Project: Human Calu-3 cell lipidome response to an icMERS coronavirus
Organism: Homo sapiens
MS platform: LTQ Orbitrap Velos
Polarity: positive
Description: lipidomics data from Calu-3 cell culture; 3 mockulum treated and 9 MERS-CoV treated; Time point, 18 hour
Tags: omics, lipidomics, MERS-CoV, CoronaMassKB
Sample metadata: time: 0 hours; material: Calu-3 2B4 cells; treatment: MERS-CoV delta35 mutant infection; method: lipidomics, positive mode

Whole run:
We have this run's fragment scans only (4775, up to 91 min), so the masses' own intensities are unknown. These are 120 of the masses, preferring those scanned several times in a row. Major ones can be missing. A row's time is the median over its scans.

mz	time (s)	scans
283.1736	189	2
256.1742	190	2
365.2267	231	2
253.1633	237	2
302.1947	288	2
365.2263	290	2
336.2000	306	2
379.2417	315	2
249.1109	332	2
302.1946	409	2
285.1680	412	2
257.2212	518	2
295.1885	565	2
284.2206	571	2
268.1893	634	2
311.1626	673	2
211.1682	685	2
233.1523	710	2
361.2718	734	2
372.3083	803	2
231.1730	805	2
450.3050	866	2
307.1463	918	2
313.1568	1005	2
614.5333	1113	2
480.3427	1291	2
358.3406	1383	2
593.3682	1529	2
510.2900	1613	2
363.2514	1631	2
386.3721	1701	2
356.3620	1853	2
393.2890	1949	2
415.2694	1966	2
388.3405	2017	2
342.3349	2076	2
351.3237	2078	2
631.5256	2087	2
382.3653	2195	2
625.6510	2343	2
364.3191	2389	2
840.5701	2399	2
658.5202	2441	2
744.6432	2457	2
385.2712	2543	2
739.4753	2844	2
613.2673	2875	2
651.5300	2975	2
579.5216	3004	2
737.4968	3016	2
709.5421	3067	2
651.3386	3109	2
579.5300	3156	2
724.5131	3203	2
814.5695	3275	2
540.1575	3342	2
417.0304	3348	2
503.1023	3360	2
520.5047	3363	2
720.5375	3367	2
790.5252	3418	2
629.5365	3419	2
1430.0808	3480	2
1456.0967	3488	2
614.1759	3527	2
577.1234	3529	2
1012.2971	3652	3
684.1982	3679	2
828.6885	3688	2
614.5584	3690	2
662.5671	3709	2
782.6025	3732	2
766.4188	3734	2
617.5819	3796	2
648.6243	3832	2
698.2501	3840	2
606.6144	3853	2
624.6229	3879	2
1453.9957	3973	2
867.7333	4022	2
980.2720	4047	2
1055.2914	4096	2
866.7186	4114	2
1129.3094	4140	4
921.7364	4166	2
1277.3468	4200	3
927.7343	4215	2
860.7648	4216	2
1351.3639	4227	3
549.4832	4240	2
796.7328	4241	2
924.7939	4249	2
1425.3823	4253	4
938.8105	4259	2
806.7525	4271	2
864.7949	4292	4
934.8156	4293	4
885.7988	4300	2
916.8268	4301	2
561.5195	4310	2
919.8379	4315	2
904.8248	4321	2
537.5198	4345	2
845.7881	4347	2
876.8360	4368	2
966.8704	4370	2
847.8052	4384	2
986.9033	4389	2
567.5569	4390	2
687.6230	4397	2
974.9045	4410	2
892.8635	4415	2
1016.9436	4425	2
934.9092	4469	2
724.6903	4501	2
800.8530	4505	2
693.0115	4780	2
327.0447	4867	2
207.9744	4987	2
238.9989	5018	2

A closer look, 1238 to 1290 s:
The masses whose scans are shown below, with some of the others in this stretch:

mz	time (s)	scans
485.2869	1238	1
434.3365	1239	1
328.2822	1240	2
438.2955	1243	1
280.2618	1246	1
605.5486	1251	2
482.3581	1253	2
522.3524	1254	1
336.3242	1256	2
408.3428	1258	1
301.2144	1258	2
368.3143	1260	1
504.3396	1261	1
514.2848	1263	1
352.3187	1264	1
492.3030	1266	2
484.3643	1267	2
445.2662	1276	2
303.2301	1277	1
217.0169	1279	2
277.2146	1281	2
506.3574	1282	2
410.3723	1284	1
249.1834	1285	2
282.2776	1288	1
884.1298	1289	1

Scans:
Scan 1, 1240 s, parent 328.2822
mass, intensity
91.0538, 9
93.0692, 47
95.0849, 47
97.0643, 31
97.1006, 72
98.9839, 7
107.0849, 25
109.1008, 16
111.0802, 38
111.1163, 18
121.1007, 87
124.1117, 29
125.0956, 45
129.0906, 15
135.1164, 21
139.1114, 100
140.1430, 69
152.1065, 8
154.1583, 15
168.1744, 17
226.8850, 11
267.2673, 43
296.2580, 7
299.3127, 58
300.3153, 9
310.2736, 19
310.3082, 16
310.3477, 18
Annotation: Ion C19H38NO3+, likely [M+H]+ of C19H37NO3; structure open. Estimated probability 0.82.
Peak assignments:
m/z 310.2736 C19H36NO2+
m/z 296.2580 C18H34NO2+
m/z 267.2673 C18H35O+
m/z 168.1744 C11H22N+
m/z 154.1583 C10H20N+
m/z 152.1065 C9H14NO+
m/z 140.1430 C9H18N+
m/z 139.1114 C9H15O+
m/z 135.1164 C10H15+
m/z 129.0906 C7H13O2+
m/z 125.0956 C8H13O+
m/z 124.1117 C8H14N+
m/z 121.1007 C9H13+
m/z 111.1163 C8H15+
m/z 111.0802 C7H11O+
m/z 109.1008 C8H13+
m/z 107.0849 C8H11+
m/z 97.1006 C7H13+
m/z 97.0643 C6H9O+
m/z 95.0849 C7H11+
m/z 93.0692 C7H9+
m/z 91.0538 C7H7+

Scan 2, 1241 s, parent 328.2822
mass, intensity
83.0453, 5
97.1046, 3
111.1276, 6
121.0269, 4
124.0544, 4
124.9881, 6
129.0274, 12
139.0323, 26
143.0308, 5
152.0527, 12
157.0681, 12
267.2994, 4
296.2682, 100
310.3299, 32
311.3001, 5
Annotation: Ion formula probably C19H38NO3+.

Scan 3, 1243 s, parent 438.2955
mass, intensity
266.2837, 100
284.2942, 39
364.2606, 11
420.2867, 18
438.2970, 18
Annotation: [M+H]+ of LPE O-16:1, C21H44NO6P; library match, given at the level the spectrum supports.
Peak assignments:
m/z 438.2970 C21H45NO6P+ precursor
m/z 420.2867 C21H43NO5P+
m/z 364.2606 C18H39NO4P+
m/z 284.2942 C18H38NO+
m/z 266.2837 C18H36N+

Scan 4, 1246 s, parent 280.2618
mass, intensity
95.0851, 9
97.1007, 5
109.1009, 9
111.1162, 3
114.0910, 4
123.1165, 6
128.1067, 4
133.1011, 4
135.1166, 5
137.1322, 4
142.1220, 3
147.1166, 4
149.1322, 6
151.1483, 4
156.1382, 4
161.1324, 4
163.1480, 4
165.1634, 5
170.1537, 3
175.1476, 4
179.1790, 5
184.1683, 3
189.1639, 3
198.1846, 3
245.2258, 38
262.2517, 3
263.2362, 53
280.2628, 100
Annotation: Ion formula C18H34NO+; adduct and structure open. Estimated probability 1.00. Class: Fatty Acyls.
Peak assignments:
m/z 280.2628 C18H34NO+ precursor
m/z 263.2362 C18H31O+
m/z 262.2517 C18H32N+
m/z 245.2258 C18H29+
m/z 198.1846 C12H24NO+
m/z 184.1683 C11H22NO+
m/z 179.1790 C13H23+
m/z 170.1537 C10H20NO+
m/z 165.1634 C12H21+
m/z 163.1480 C12H19+
m/z 156.1382 C9H18NO+
m/z 151.1483 C11H19+
m/z 149.1322 C11H17+
m/z 147.1166 C11H15+
m/z 142.1220 C8H16NO+
m/z 137.1322 C10H17+
m/z 135.1166 C10H15+
m/z 133.1011 C10H13+
m/z 128.1067 C7H14NO+
m/z 123.1165 C9H15+
m/z 114.0910 C6H12NO+
m/z 111.1162 C8H15+
m/z 109.1009 C8H13+
m/z 97.1007 C7H13+
m/z 95.0851 C7H11+

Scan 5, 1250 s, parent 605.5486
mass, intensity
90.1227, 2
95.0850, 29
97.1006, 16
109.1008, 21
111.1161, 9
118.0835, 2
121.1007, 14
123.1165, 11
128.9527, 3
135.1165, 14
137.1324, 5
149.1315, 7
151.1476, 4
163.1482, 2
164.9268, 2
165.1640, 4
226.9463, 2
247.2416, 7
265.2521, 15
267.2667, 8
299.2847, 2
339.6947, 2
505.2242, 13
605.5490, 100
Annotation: Ion C39H73O4+, likely [M+H-H2O]+ of C39H74O5; structure open. Estimated probability 0.92.
Peak assignments:
m/z 605.5490 C39H73O4+ precursor
m/z 267.2667 C18H35O+
m/z 265.2521 C18H33O+
m/z 247.2416 C18H31+
m/z 165.1640 C12H21+
m/z 163.1482 C12H19+
m/z 151.1476 C11H19+
m/z 149.1315 C11H17+
m/z 137.1324 C10H17+
m/z 135.1165 C10H15+
m/z 123.1165 C9H15+
m/z 121.1007 C9H13+
m/z 111.1161 C8H15+
m/z 109.1008 C8H13+
m/z 97.1006 C7H13+
m/z 95.0850 C7H11+

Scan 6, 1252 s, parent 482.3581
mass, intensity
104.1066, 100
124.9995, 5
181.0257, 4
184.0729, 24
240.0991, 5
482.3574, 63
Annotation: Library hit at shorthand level: LPC O-16:0 | C24H52NO6P | [M+H]+. Could also be PC O-16:0.
Peak assignments:
m/z 482.3574 C24H53NO6P+ precursor
m/z 240.0991 C8H19NO5P+
m/z 184.0729 C5H15NO4P+
m/z 181.0257 C5H10O5P+
m/z 124.9995 C2H6O4P+
m/z 104.1066 C5H14NO+

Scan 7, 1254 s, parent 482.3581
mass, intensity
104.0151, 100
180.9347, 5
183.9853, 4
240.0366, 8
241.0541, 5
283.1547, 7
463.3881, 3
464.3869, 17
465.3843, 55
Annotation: Ion formula C24H53NO6P+; adduct and structure open. This scan alone may not settle the call. Some main peaks are unassigned, so the spectrum may be mixed.

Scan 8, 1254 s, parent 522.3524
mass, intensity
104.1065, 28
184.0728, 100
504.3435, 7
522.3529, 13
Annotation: Lipid: LPC 18:1 (C26H52NO7P, [M+H]+). Double-bond position and branching are not determined.
Peak assignments:
m/z 522.3529 C26H53NO7P+ precursor
m/z 504.3435 C26H51NO6P+
m/z 184.0728 C5H15NO4P+
m/z 104.1065 C5H14NO+

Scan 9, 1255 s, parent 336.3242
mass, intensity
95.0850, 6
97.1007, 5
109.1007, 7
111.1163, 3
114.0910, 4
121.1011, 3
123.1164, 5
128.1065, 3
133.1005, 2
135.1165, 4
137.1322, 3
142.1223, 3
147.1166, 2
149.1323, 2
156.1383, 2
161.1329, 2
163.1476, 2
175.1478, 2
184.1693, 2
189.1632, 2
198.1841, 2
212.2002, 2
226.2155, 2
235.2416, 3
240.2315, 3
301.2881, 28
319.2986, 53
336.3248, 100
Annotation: Ion formula C22H42NO+; adduct and structure open. Estimated probability 0.99.
Peak assignments:
m/z 336.3248 C22H42NO+ precursor
m/z 319.2986 C22H39O+
m/z 301.2881 C22H37+
m/z 240.2315 C15H30NO+
m/z 235.2416 C17H31+
m/z 212.2002 C13H26NO+
m/z 198.1841 C12H24NO+
m/z 184.1693 C11H22NO+
m/z 175.1478 C13H19+
m/z 163.1476 C12H19+
m/z 161.1329 C12H17+
m/z 149.1323 C11H17+
m/z 147.1166 C11H15+
m/z 142.1223 C8H16NO+
m/z 137.1322 C10H17+
m/z 135.1165 C10H15+
m/z 133.1005 C10H13+
m/z 128.1065 C7H14NO+
m/z 123.1164 C9H15+
m/z 121.1011 C9H13+
m/z 114.0910 C6H12NO+
m/z 111.1163 C8H15+
m/z 109.1007 C8H13+
m/z 97.1007 C7H13+
m/z 95.0850 C7H11+

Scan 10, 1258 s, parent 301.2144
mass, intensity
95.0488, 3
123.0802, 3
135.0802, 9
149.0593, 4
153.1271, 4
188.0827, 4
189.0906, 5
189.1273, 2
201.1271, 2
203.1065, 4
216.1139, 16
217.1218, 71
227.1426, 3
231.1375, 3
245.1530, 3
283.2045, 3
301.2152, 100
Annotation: Ion formula C20H29O2+; adduct and structure open. Estimated probability 1.00.
Peak assignments:
m/z 301.2152 C20H29O2+ precursor
m/z 245.1530 C16H21O2+
m/z 217.1218 C14H17O2+
m/z 216.1139 C14H16O2+•
m/z 203.1065 C13H15O2+
m/z 189.0906 C12H13O2+
m/z 153.1271 C10H17O+
m/z 149.0593 C9H9O2+
m/z 135.0802 C9H11O+
m/z 123.0802 C8H11O+
m/z 95.0488 C6H7O+

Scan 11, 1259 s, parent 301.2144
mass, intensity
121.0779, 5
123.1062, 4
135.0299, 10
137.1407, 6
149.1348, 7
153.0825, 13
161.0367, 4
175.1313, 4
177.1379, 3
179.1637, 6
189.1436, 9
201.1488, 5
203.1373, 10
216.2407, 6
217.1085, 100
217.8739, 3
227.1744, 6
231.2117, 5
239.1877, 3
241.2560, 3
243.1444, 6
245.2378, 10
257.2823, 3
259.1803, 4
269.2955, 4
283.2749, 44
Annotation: Ion formula C20H29O2+; adduct and structure open. This scan alone may not settle the call. Some main peaks are unassigned, so the spectrum may be mixed.

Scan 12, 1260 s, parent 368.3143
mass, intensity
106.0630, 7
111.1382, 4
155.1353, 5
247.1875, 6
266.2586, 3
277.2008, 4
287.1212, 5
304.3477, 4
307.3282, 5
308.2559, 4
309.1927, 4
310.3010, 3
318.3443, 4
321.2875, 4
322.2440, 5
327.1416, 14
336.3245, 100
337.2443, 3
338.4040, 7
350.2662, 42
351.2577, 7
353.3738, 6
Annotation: Ion formula probably C22H42NO3+.

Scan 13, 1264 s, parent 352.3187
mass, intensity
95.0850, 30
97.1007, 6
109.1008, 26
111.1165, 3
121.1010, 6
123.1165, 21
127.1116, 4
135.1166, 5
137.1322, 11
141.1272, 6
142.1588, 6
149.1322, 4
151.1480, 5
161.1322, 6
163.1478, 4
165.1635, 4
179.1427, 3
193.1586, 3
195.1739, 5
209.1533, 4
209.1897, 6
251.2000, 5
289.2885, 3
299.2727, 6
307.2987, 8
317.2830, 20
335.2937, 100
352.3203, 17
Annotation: Ion formula C22H42NO2+; adduct and structure open. Estimated probability 0.99.
Peak assignments:
m/z 352.3203 C22H42NO2+ precursor
m/z 335.2937 C22H39O2+
m/z 317.2830 C22H37O+
m/z 307.2987 C21H39O+
m/z 299.2727 C22H35+
m/z 251.2000 C16H27O2+
m/z 209.1897 C14H25O+
m/z 195.1739 C13H23O+
m/z 163.1478 C12H19+
m/z 161.1322 C12H17+
m/z 151.1480 C11H19+
m/z 149.1322 C11H17+
m/z 142.1588 C9H20N+
m/z 141.1272 C9H17O+
m/z 137.1322 C10H17+
m/z 135.1166 C10H15+
m/z 127.1116 C8H15O+
m/z 123.1165 C9H15+
m/z 121.1010 C9H13+
m/z 109.1008 C8H13+
m/z 97.1007 C7H13+
m/z 95.0850 C7H11+

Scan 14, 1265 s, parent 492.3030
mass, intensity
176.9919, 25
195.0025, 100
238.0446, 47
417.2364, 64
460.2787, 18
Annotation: Losses from the precursor: CH4O to 460.2787. Tentative formulas, best first: C22H48NNaO7P+ 0.41. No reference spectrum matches.

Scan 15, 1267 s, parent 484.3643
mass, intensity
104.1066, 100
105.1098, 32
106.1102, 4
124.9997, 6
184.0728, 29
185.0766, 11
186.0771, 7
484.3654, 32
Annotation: Likely the lipid LPC O-16:0 (C24H52NO6P, [M+H]+). The selected precursor is its M+2 isotope peak. Estimated probability 0.78.

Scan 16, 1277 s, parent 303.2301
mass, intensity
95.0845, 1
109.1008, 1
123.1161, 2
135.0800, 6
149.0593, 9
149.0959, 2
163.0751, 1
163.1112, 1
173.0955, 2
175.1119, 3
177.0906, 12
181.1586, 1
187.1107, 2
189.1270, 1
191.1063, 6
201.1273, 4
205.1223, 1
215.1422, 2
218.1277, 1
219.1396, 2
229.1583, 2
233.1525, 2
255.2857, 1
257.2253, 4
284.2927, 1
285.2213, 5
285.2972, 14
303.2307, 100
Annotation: Ion formula probably C20H31O2+. Estimated probability 0.80.
Peak assignments:
m/z 303.2307 C20H31O2+ precursor
m/z 285.2213 C20H29O+
m/z 257.2253 C19H29+
m/z 233.1525 C15H21O2+
m/z 229.1583 C16H21O+
m/z 215.1422 C15H19O+
m/z 205.1223 C13H17O2+
m/z 201.1273 C14H17O+
m/z 191.1063 C12H15O2+
m/z 189.1270 C13H17O+
m/z 187.1107 C13H15O+
m/z 181.1586 C12H21O+
m/z 177.0906 C11H13O2+
m/z 175.1119 C12H15O+
m/z 173.0955 C12H13O+
m/z 163.1112 C11H15O+
m/z 163.0751 C10H11O2+
m/z 149.0959 C10H13O+
m/z 149.0593 C9H9O2+
m/z 135.0800 C9H11O+
m/z 123.1161 C9H15+
m/z 109.1008 C8H13+
m/z 95.0845 C7H11+

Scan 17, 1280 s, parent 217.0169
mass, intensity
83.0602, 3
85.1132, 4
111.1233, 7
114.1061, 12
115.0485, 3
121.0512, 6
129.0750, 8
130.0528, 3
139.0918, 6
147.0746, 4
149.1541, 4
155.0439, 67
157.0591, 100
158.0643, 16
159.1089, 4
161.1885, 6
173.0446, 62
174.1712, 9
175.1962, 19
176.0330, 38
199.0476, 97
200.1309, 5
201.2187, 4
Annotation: No formula scored well. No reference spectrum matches.

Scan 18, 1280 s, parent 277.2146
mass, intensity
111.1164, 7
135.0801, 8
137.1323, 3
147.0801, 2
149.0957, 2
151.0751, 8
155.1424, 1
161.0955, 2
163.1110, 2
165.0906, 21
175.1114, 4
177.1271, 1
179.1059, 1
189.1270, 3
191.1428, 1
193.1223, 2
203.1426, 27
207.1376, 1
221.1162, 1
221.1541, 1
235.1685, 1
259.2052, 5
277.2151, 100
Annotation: Ion formula C18H29O2+; adduct and structure open. Estimated probability 1.00.
Peak assignments:
m/z 277.2151 C18H29O2+ precursor
m/z 259.2052 C18H27O+
m/z 221.1541 C14H21O2+
m/z 203.1426 C14H19O+
m/z 193.1223 C12H17O2+
m/z 189.1270 C13H17O+
m/z 177.1271 C12H17O+
m/z 175.1114 C12H15O+
m/z 165.0906 C10H13O2+
m/z 163.1110 C11H15O+
m/z 161.0955 C11H13O+
m/z 151.0751 C9H11O2+
m/z 149.0957 C10H13O+
m/z 147.0801 C10H11O+
m/z 137.1323 C10H17+
m/z 135.0801 C9H11O+
m/z 111.1164 C8H15+

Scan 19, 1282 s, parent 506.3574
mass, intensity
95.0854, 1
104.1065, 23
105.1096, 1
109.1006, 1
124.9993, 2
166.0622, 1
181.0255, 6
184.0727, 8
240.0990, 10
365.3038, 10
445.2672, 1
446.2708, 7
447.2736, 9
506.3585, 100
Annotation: Ion C26H53NO6P+, likely [M+H]+ of C26H52NO6P; structure open. Estimated probability 0.97. Class: Glycerophospholipids.
Peak assignments:
m/z 506.3585 C26H53NO6P+ precursor
m/z 365.3038 C23H41O3+
m/z 240.0990 C8H19NO5P+
m/z 184.0727 C5H15NO4P+
m/z 181.0255 C5H10O5P+
m/z 124.9993 C2H6O4P+
m/z 104.1065 C5H14NO+
m/z 95.0854 C7H11+

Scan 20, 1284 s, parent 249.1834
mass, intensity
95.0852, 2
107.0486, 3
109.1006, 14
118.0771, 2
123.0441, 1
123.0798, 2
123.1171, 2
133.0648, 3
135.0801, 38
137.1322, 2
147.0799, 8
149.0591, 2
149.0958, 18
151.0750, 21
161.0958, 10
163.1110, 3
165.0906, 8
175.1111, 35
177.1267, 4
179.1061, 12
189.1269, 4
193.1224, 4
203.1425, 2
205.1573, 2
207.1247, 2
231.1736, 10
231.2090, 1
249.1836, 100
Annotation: Ion C16H25O2+, likely [M+H]+ of C16H24O2; structure open. Estimated probability 0.97.
Peak assignments:
m/z 249.1836 C16H25O2+ precursor
m/z 231.1736 C16H23O+
m/z 205.1573 C14H21O+
m/z 203.1425 C14H19O+
m/z 193.1224 C12H17O2+
m/z 189.1269 C13H17O+
m/z 179.1061 C11H15O2+
m/z 177.1267 C12H17O+
m/z 175.1111 C12H15O+
m/z 165.0906 C10H13O2+
m/z 163.1110 C11H15O+
m/z 161.0958 C11H13O+
m/z 151.0750 C9H11O2+
m/z 149.0958 C10H13O+
m/z 149.0591 C9H9O2+
m/z 147.0799 C10H11O+
m/z 137.1322 C10H17+
m/z 135.0801 C9H11O+
m/z 133.0648 C9H9O+
m/z 123.1171 C9H15+
m/z 123.0798 C8H11O+
m/z 109.1006 C8H13+
m/z 107.0486 C7H7O+
m/z 95.0852 C7H11+

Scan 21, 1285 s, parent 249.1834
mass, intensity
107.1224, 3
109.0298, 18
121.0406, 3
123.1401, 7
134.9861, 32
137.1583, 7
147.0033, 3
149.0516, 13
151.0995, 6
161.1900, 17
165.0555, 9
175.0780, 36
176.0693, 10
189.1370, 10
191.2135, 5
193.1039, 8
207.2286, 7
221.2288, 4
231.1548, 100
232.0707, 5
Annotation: Ion formula C16H25O2+; adduct and structure open. This scan alone may not settle the call. Some main peaks are unassigned, so the spectrum may be mixed.

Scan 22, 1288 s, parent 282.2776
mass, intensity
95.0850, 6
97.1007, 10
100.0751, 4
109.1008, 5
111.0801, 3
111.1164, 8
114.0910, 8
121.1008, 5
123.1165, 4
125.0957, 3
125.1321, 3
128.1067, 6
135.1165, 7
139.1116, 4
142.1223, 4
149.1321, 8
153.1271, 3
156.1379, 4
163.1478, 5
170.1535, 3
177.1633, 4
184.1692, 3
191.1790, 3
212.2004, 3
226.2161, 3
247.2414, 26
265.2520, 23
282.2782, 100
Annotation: A weak lead: FA 18:1 amide, C18H35NO, [M+H]+. Estimated probability 0.61.
Peak assignments:
m/z 282.2782 C18H36NO+ precursor
m/z 265.2520 C18H33O+
m/z 247.2414 C18H31+
m/z 226.2161 C14H28NO+
m/z 212.2004 C13H26NO+
m/z 184.1692 C11H22NO+
m/z 170.1535 C10H20NO+
m/z 156.1379 C9H18NO+
m/z 153.1271 C10H17O+
m/z 149.1321 C11H17+
m/z 142.1223 C8H16NO+
m/z 139.1116 C9H15O+
m/z 135.1165 C10H15+
m/z 128.1067 C7H14NO+
m/z 125.1321 C9H17+
m/z 125.0957 C8H13O+
m/z 123.1165 C9H15+
m/z 121.1008 C9H13+
m/z 114.0910 C6H12NO+
m/z 111.1164 C8H15+
m/z 111.0801 C7H11O+
m/z 109.1008 C8H13+
m/z 100.0751 C5H10NO+
m/z 97.1007 C7H13+
m/z 95.0850 C7H11+

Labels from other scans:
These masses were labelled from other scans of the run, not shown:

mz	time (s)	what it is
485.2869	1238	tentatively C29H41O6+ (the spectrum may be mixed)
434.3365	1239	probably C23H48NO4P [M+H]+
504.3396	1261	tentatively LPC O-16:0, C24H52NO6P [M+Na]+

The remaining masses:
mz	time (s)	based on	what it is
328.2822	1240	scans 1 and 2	probably C19H37NO3 [M+H]+
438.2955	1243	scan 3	putatively LPE O-16:1, C21H44NO6P [M+H]+
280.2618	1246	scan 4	C18H34NO+
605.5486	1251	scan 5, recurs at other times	probably C39H74O5 [M+H-H2O]+ (perhaps background, or a peak's tail)
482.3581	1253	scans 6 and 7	putatively LPC O-16:0 or an isomer, C24H52NO6P [M+H]+
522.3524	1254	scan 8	LPC 18:1, C26H52NO7P [M+H]+
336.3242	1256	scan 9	C22H42NO+
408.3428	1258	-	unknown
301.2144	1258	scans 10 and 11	C20H29O2+
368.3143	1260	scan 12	tentatively C22H42NO3+
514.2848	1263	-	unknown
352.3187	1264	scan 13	C22H42NO2+
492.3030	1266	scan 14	unknown
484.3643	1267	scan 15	perhaps an isotope peak of C24H53NO6P+
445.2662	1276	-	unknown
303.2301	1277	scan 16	tentatively C20H31O2+
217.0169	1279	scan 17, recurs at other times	unknown (perhaps background, or a peak's tail)
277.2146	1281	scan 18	C18H29O2+
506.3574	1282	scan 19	probably C26H52NO6P [M+H]+
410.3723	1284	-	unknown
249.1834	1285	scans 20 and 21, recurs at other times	probably C16H24O2 [M+H]+ (perhaps background, or a peak's tail)
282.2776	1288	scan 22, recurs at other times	tentatively FA 18:1 amide, C18H35NO [M+H]+, usually a lab contaminant (perhaps background, or a peak's tail)
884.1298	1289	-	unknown